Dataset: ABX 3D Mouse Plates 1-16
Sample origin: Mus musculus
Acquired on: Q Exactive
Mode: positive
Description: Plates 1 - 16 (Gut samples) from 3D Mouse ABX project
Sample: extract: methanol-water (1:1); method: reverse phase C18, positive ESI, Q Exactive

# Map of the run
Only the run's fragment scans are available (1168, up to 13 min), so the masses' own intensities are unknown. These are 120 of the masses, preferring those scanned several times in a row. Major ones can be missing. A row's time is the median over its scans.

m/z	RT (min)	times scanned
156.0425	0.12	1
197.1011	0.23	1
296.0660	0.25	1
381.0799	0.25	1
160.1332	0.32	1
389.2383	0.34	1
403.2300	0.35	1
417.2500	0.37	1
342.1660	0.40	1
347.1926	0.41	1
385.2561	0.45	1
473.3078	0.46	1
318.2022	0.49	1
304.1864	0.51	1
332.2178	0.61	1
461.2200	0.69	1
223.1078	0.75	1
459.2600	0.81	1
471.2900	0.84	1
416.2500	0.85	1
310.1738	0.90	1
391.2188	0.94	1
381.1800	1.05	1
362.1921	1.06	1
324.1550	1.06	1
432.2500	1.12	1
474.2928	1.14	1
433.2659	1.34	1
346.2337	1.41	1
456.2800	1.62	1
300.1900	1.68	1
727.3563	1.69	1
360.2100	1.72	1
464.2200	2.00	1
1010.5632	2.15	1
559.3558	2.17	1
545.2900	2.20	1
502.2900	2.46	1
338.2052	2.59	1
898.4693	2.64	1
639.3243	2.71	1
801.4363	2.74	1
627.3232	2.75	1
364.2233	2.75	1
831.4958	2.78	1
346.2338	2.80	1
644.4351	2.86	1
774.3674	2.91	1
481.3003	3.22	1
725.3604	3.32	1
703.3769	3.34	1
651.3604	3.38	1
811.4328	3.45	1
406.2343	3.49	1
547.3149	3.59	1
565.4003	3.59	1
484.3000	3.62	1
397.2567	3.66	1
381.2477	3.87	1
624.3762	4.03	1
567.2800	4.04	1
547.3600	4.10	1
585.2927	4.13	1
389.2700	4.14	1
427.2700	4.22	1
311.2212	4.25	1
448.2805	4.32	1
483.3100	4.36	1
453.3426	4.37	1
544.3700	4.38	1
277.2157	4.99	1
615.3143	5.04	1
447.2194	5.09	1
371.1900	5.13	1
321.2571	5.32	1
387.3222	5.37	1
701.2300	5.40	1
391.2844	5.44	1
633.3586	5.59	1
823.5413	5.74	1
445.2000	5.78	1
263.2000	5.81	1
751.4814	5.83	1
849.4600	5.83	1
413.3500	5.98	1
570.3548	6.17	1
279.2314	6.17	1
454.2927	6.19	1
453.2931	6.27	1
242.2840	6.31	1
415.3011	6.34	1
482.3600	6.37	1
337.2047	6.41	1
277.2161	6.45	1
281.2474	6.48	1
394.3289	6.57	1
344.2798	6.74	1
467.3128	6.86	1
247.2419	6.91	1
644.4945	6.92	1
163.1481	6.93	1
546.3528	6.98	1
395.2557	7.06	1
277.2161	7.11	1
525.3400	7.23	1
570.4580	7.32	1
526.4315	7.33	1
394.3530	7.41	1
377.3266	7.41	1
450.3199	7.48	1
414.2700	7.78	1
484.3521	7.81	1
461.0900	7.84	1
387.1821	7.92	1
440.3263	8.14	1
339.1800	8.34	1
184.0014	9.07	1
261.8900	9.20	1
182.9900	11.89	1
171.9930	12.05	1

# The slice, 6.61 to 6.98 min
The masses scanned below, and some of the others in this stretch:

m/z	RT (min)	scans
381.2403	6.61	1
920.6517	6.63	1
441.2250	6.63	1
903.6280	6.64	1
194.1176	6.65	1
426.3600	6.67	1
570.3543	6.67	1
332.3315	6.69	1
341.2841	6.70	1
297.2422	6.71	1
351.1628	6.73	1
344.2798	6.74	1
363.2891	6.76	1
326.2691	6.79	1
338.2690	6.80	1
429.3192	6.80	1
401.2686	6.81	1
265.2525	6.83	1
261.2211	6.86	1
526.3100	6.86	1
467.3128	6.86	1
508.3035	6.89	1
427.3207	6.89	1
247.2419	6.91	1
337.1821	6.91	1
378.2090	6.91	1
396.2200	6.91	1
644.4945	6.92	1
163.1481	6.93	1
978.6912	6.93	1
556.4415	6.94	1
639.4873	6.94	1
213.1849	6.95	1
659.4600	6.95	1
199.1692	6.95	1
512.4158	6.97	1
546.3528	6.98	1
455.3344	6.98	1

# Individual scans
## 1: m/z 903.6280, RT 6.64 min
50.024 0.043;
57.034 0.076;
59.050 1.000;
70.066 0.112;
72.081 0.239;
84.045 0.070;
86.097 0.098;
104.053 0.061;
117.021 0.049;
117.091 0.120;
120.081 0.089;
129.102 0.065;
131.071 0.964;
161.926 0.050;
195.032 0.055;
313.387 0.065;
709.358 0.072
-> By mass alone: 131.071 C6H11O3+, 129.102 C6H13N2O+, 120.081 C8H10N+, 117.091 C6H13O2+, 86.097 C5H12N+, 84.045 C4H6NO+, 72.081 C4H10N+, 70.066 C4H8N+, 59.050 C3H7O+, 57.034 C3H5O+. Formula: undetermined. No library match.

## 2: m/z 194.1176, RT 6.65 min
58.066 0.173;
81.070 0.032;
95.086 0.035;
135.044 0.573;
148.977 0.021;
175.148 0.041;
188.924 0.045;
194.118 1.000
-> Composition C11H16NO2+; not identified further. Estimated probability 1.00.
Peak formulas, by exact mass: 194.118 = C11H16NO2+ (precursor); 135.044 = C8H7O2+ (C3H9N lost); 95.086 = C7H11+ (C4H5NO2 lost); 81.070 = C6H9+; 58.066 = C3H8N+

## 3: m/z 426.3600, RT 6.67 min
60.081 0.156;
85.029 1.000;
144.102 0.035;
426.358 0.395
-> Composition C25H48NO4+; not identified further. Estimated probability 1.00.
Peak formulas, by exact mass: 426.358 = C25H48NO4+ (precursor); 85.029 = C4H5O2+; 60.081 = C3H10N+

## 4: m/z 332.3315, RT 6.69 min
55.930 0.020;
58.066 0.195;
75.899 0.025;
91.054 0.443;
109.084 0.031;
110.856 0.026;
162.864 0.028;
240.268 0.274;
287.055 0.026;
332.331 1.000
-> Benzyl-dimethyl-tetradecylammonium, CCCCCCCCCCCCCC[N+](C)(C)Cc1ccccc1 or a close isomer (C23H42N, [M]+). Estimated probability 0.95.
Peak formulas, by exact mass: 332.331 = C23H42N+ (precursor); 240.268 = C16H34N+ (C7H8 lost); 91.054 = C7H7+; 58.066 = C3H8N+

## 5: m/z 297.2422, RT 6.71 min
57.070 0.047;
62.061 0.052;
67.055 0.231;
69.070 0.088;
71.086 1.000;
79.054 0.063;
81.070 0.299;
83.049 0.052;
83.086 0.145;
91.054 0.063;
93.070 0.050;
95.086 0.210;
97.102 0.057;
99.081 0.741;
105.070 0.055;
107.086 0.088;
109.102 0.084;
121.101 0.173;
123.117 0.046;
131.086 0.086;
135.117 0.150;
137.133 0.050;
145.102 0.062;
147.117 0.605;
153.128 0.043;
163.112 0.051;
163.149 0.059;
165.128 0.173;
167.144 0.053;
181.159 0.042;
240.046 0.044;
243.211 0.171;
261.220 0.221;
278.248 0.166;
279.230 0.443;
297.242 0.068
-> Composition C18H33O3+; not identified further. Estimated probability 1.00.
Peak formulas, by exact mass: 297.242 = C18H33O3+ (precursor); 243.211 = C18H27+ (3 H2O lost); 181.159 = C12H21O+; 167.144 = C11H19O+; 165.128 = C11H17O+; 163.149 = C12H19+; 163.112 = C11H15O+; 153.128 = C10H17O+; 147.117 = C11H15+; 145.102 = C11H13+; 137.133 = C10H17+; 135.117 = C10H15+; 131.086 = C10H11+; 123.117 = C9H15+; 121.101 = C9H13+; 109.102 = C8H13+; 107.086 = C8H11+; 105.070 = C8H9+; 99.081 = C6H11O+; 97.102 = C7H13+; 95.086 = C7H11+; 93.070 = C7H9+; 91.054 = C7H7+; 83.086 = C6H11+; 83.049 = C5H7O+; 81.070 = C6H9+; 79.054 = C6H7+; 71.086 = C5H11+; 69.070 = C5H9+; 67.055 = C5H7+; 57.070 = C4H9+

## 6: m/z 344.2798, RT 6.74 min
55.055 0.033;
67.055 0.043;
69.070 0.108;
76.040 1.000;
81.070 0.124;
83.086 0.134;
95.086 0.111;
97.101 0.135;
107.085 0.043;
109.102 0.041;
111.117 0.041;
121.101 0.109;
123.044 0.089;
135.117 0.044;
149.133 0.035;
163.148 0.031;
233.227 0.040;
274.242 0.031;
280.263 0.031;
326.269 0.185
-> Composition C19H38NO4+; not identified further. Estimated probability 1.00.
Peak formulas, by exact mass: 326.269 = C19H36NO3+ (H2O lost); 135.117 = C10H15+; 123.044 = C7H7O2+; 121.101 = C9H13+; 111.117 = C8H15+; 109.102 = C8H13+; 107.085 = C8H11+; 97.101 = C7H13+; 95.086 = C7H11+; 83.086 = C6H11+; 81.070 = C6H9+; 76.040 = C2H6NO2+; 69.070 = C5H9+; 67.055 = C5H7+

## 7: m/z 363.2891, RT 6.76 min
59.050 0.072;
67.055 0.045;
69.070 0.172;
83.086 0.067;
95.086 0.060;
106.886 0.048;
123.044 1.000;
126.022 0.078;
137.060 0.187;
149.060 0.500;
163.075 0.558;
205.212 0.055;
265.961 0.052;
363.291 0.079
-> Composition C23H39O3+; not identified further. Estimated probability 0.99.
Peak formulas, by exact mass: 363.291 = C23H39O3+ (precursor); 163.075 = C10H11O2+; 149.060 = C9H9O2+; 137.060 = C8H9O2+; 123.044 = C7H7O2+; 95.086 = C7H11+; 83.086 = C6H11+; 69.070 = C5H9+; 67.055 = C5H7+; 59.050 = C3H7O+

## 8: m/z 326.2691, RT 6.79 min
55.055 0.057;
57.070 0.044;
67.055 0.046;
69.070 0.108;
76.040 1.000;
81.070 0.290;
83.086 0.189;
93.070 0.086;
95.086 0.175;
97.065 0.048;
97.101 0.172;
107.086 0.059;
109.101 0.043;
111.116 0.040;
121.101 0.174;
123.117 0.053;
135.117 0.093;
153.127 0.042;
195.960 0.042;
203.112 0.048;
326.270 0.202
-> Composition C19H36NO3+; not identified further. Estimated probability 1.00.
Peak formulas, by exact mass: 326.270 = C19H36NO3+ (precursor); 153.127 = C10H17O+; 135.117 = C10H15+; 123.117 = C9H15+; 121.101 = C9H13+; 109.101 = C8H13+; 107.086 = C8H11+; 97.101 = C7H13+; 97.065 = C6H9O+; 95.086 = C7H11+; 93.070 = C7H9+; 83.086 = C6H11+; 81.070 = C6H9+; 76.040 = C2H6NO2+; 69.070 = C5H9+; 67.055 = C5H7+; 57.070 = C4H9+; 55.055 = C4H7+

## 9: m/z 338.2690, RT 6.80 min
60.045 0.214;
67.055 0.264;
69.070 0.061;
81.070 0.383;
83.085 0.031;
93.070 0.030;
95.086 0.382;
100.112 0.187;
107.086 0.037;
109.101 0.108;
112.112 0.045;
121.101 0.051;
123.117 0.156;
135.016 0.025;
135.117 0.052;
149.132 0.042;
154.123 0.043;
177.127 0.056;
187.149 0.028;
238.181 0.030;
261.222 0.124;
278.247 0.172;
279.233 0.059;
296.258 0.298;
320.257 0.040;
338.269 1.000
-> Composition C20H36NO3+; not identified further. Estimated probability 1.00.
Peak formulas, by exact mass: 338.269 = C20H36NO3+ (precursor); 296.258 = C18H34NO2+ (C2H2O lost); 279.233 = C18H31O2+ (C2H5NO lost); 278.247 = C18H32NO+ (C2H4O2 lost); 261.222 = C18H29O+ (C2H7NO2 lost); 238.181 = C14H24NO2+; 177.127 = C12H17O+; 154.123 = C9H16NO+; 149.132 = C11H17+; 135.117 = C10H15+; 123.117 = C9H15+; 121.101 = C9H13+; 112.112 = C7H14N+; 109.101 = C8H13+; 107.086 = C8H11+; 100.112 = C6H14N+; 95.086 = C7H11+; 93.070 = C7H9+; 83.085 = C6H11+; 81.070 = C6H9+; 69.070 = C5H9+; 67.055 = C5H7+; 60.045 = C2H6NO+

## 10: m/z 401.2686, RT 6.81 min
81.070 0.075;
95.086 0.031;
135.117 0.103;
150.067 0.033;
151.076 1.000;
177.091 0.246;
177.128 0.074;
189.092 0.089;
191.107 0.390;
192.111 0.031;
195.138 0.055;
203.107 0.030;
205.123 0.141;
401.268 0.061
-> Composition C25H37O4+; not identified further. Estimated probability 1.00.
Peak formulas, by exact mass: 401.268 = C25H37O4+ (precursor); 205.123 = C13H17O2+; 195.138 = C12H19O2+; 191.107 = C12H15O2+; 189.092 = C12H13O2+; 177.128 = C12H17O+; 177.091 = C11H13O2+; 151.076 = C9H11O2+; 135.117 = C10H15+; 81.070 = C6H9+

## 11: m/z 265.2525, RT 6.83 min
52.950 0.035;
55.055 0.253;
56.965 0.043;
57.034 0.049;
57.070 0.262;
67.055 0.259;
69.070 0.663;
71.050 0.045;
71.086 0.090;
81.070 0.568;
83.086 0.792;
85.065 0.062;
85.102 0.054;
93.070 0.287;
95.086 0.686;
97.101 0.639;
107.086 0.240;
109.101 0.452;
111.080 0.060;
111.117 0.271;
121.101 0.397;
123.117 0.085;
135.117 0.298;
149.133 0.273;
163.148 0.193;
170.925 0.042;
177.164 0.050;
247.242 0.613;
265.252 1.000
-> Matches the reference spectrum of FA 18:1: C18H34O2, ion [M+H-H2O]+. The chain is known only by its carbons and double bonds.
Peak formulas, by exact mass: 265.252 = C18H33O+ (precursor); 247.242 = C18H31+ (H2O lost); 177.164 = C13H21+ (C5H12O lost); 163.148 = C12H19+; 149.133 = C11H17+; 135.117 = C10H15+; 123.117 = C9H15+; 121.101 = C9H13+; 111.117 = C8H15+; 111.080 = C7H11O+; 109.101 = C8H13+; 107.086 = C8H11+; 97.101 = C7H13+; 95.086 = C7H11+; 93.070 = C7H9+; 85.102 = C6H13+; 85.065 = C5H9O+; 83.086 = C6H11+; 81.070 = C6H9+; 71.086 = C5H11+; 71.050 = C4H7O+; 69.070 = C5H9+; 67.055 = C5H7+; 57.070 = C4H9+; 57.034 = C3H5O+; 55.055 = C4H7+

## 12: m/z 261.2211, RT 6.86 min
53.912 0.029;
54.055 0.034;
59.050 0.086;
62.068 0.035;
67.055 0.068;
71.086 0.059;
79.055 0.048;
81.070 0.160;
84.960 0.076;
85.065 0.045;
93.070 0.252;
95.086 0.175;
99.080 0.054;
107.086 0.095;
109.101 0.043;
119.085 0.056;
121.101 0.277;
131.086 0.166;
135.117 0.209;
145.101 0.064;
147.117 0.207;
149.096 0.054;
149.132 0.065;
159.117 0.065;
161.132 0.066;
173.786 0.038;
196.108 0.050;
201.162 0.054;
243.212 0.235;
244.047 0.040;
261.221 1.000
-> Composition C18H29O+; not identified further. Estimated probability 1.00.
Peak formulas, by exact mass: 261.221 = C18H29O+ (precursor); 243.212 = C18H27+ (H2O lost); 161.132 = C12H17+; 159.117 = C12H15+; 149.132 = C11H17+; 149.096 = C10H13O+; 147.117 = C11H15+; 145.101 = C11H13+; 135.117 = C10H15+; 131.086 = C10H11+; 121.101 = C9H13+; 119.085 = C9H11+; 109.101 = C8H13+; 107.086 = C8H11+; 99.080 = C6H11O+; 95.086 = C7H11+; 93.070 = C7H9+; 85.065 = C5H9O+; 81.070 = C6H9+; 79.055 = C6H7+; 71.086 = C5H11+; 67.055 = C5H7+; 59.050 = C3H7O+

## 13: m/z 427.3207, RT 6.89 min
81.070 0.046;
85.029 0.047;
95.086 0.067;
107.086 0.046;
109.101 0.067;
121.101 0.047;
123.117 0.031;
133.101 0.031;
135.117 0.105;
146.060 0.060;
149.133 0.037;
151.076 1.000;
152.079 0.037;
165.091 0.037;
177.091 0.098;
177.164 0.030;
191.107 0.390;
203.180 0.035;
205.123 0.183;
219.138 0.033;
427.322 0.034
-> Composition C28H43O3+; not identified further. Estimated probability 1.00.
Peak formulas, by exact mass: 427.322 = C28H43O3+ (precursor); 205.123 = C13H17O2+; 191.107 = C12H15O2+; 177.091 = C11H13O2+; 151.076 = C9H11O2+; 135.117 = C10H15+; 121.101 = C9H13+; 109.101 = C8H13+; 107.086 = C8H11+; 95.086 = C7H11+; 85.029 = C4H5O2+; 81.070 = C6H9+
Candidates for C28H42O3 [M+H]+, with the chance of each: 13% 13'-Hydroxy-gamma-tocotrienol, CC(=CCCC(C)=CCCC(C)=CCCC1(C)CCc2cc(O)c(C)c(C)c2O1)CO; 3% CC(=CCCC1(C)CCc2cc(O)c(C)c(C)c2O1)CCC=C(C)CCC(=O)C(C)C (in silico); 84% not listed

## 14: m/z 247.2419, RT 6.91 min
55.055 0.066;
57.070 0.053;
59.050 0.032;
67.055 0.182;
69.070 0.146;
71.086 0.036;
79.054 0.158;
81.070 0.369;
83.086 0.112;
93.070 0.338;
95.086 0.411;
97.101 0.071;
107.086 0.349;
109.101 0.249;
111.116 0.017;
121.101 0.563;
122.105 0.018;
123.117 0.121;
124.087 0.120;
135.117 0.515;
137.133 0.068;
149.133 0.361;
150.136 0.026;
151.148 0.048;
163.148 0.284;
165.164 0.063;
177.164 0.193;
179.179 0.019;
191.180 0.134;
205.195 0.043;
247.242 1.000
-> Elutes with scan 11, and the two masses fit one molecule, C18H34O2, as [M+H-H2O]+ there and [M+H-2H2O]+ here. The ion is then C18H31+.
Peak formulas, by exact mass: 247.242 = C18H31+ (precursor); 205.195 = C15H25+ (C3H6 lost); 191.180 = C14H23+ (C4H8 lost); 177.164 = C13H21+ (C5H10 lost); 165.164 = C12H21+ (C6H10 lost); 163.148 = C12H19+ (C6H12 lost); 151.148 = C11H19+ (C7H12 lost); 149.133 = C11H17+ (C7H14 lost); 137.133 = C10H17+; 135.117 = C10H15+; 123.117 = C9H15+; 121.101 = C9H13+; 109.101 = C8H13+; 107.086 = C8H11+; 97.101 = C7H13+; 95.086 = C7H11+; 93.070 = C7H9+; 83.086 = C6H11+; 81.070 = C6H9+; 79.054 = C6H7+; 71.086 = C5H11+; 69.070 = C5H9+; 67.055 = C5H7+; 57.070 = C4H9+; 55.055 = C4H7+

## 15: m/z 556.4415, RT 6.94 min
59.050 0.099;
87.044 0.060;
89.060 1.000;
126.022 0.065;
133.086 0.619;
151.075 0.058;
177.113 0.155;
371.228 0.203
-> Likely Octaethylene glycol monododecyl ether, CCCCCCCCCCCCOCCOCCOCCOCCOCCOCCOCCOCCO or a close isomer (C28H58O9, [M+NH4]+). Estimated probability 0.74.
Peak formulas, by exact mass: 371.228 = C16H35O9+; 177.113 = C8H17O4+; 151.075 = C9H11O2+; 133.086 = C6H13O3+; 89.060 = C4H9O2+; 87.044 = C4H7O2+; 59.050 = C3H7O+

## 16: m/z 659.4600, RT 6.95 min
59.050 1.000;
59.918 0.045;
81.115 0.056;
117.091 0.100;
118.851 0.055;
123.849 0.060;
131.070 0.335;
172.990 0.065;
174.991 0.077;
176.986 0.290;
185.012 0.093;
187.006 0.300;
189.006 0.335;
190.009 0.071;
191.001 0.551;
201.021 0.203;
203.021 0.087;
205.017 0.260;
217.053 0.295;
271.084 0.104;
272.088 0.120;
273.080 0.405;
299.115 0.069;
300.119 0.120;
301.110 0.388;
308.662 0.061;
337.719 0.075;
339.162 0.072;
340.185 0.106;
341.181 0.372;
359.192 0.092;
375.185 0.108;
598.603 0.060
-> By mass alone: 131.070 C6H11O3+, 59.050 C3H7O+. Formula: undetermined. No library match.

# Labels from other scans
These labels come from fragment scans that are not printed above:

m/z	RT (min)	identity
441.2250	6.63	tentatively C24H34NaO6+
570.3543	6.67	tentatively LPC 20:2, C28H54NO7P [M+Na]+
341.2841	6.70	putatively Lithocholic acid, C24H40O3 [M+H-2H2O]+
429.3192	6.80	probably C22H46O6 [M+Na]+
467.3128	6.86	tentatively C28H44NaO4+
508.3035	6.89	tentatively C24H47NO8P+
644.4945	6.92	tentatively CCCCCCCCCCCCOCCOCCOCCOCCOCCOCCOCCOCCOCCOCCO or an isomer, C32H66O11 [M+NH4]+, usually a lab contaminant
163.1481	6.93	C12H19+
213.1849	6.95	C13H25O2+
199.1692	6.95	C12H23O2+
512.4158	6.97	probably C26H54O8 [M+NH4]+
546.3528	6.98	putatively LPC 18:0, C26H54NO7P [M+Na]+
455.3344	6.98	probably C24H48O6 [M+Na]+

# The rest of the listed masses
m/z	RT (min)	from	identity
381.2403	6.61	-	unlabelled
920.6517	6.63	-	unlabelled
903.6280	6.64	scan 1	unlabelled
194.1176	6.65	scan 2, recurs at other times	C11H16NO2+ (perhaps background, or a peak's tail)
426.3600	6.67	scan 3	C25H48NO4+
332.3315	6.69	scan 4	Benzyl-dimethyl-tetradecylammonium or an isomer, C23H42N [M]+, usually a lab contaminant
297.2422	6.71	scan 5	C18H33O3+
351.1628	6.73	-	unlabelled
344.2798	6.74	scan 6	C19H38NO4+
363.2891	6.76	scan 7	C23H39O3+
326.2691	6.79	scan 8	C19H36NO3+
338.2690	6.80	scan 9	C20H36NO3+
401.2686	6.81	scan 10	C25H37O4+
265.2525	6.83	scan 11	putatively FA 18:1, C18H34O2 [M+H-H2O]+
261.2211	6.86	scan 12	C18H29O+
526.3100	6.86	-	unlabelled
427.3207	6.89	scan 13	C28H43O3+
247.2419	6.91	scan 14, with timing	probably [M+H-2H2O]+ of the molecule that gives 265.2525 (putatively FA 18:1)
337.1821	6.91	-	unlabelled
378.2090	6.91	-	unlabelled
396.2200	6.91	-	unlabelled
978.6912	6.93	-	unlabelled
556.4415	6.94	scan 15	likely Octaethylene glycol monododecyl ether or an isomer, C28H58O9 [M+NH4]+, usually a lab contaminant
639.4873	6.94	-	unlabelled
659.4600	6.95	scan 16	unlabelled

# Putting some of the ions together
- At 6.83 min, 2 masses probably come from one molecule, putatively FA 18:1 (C18H34O2): 265.2525 [M+H-H2O]+ and 247.2419 [M+H-2H2O]+.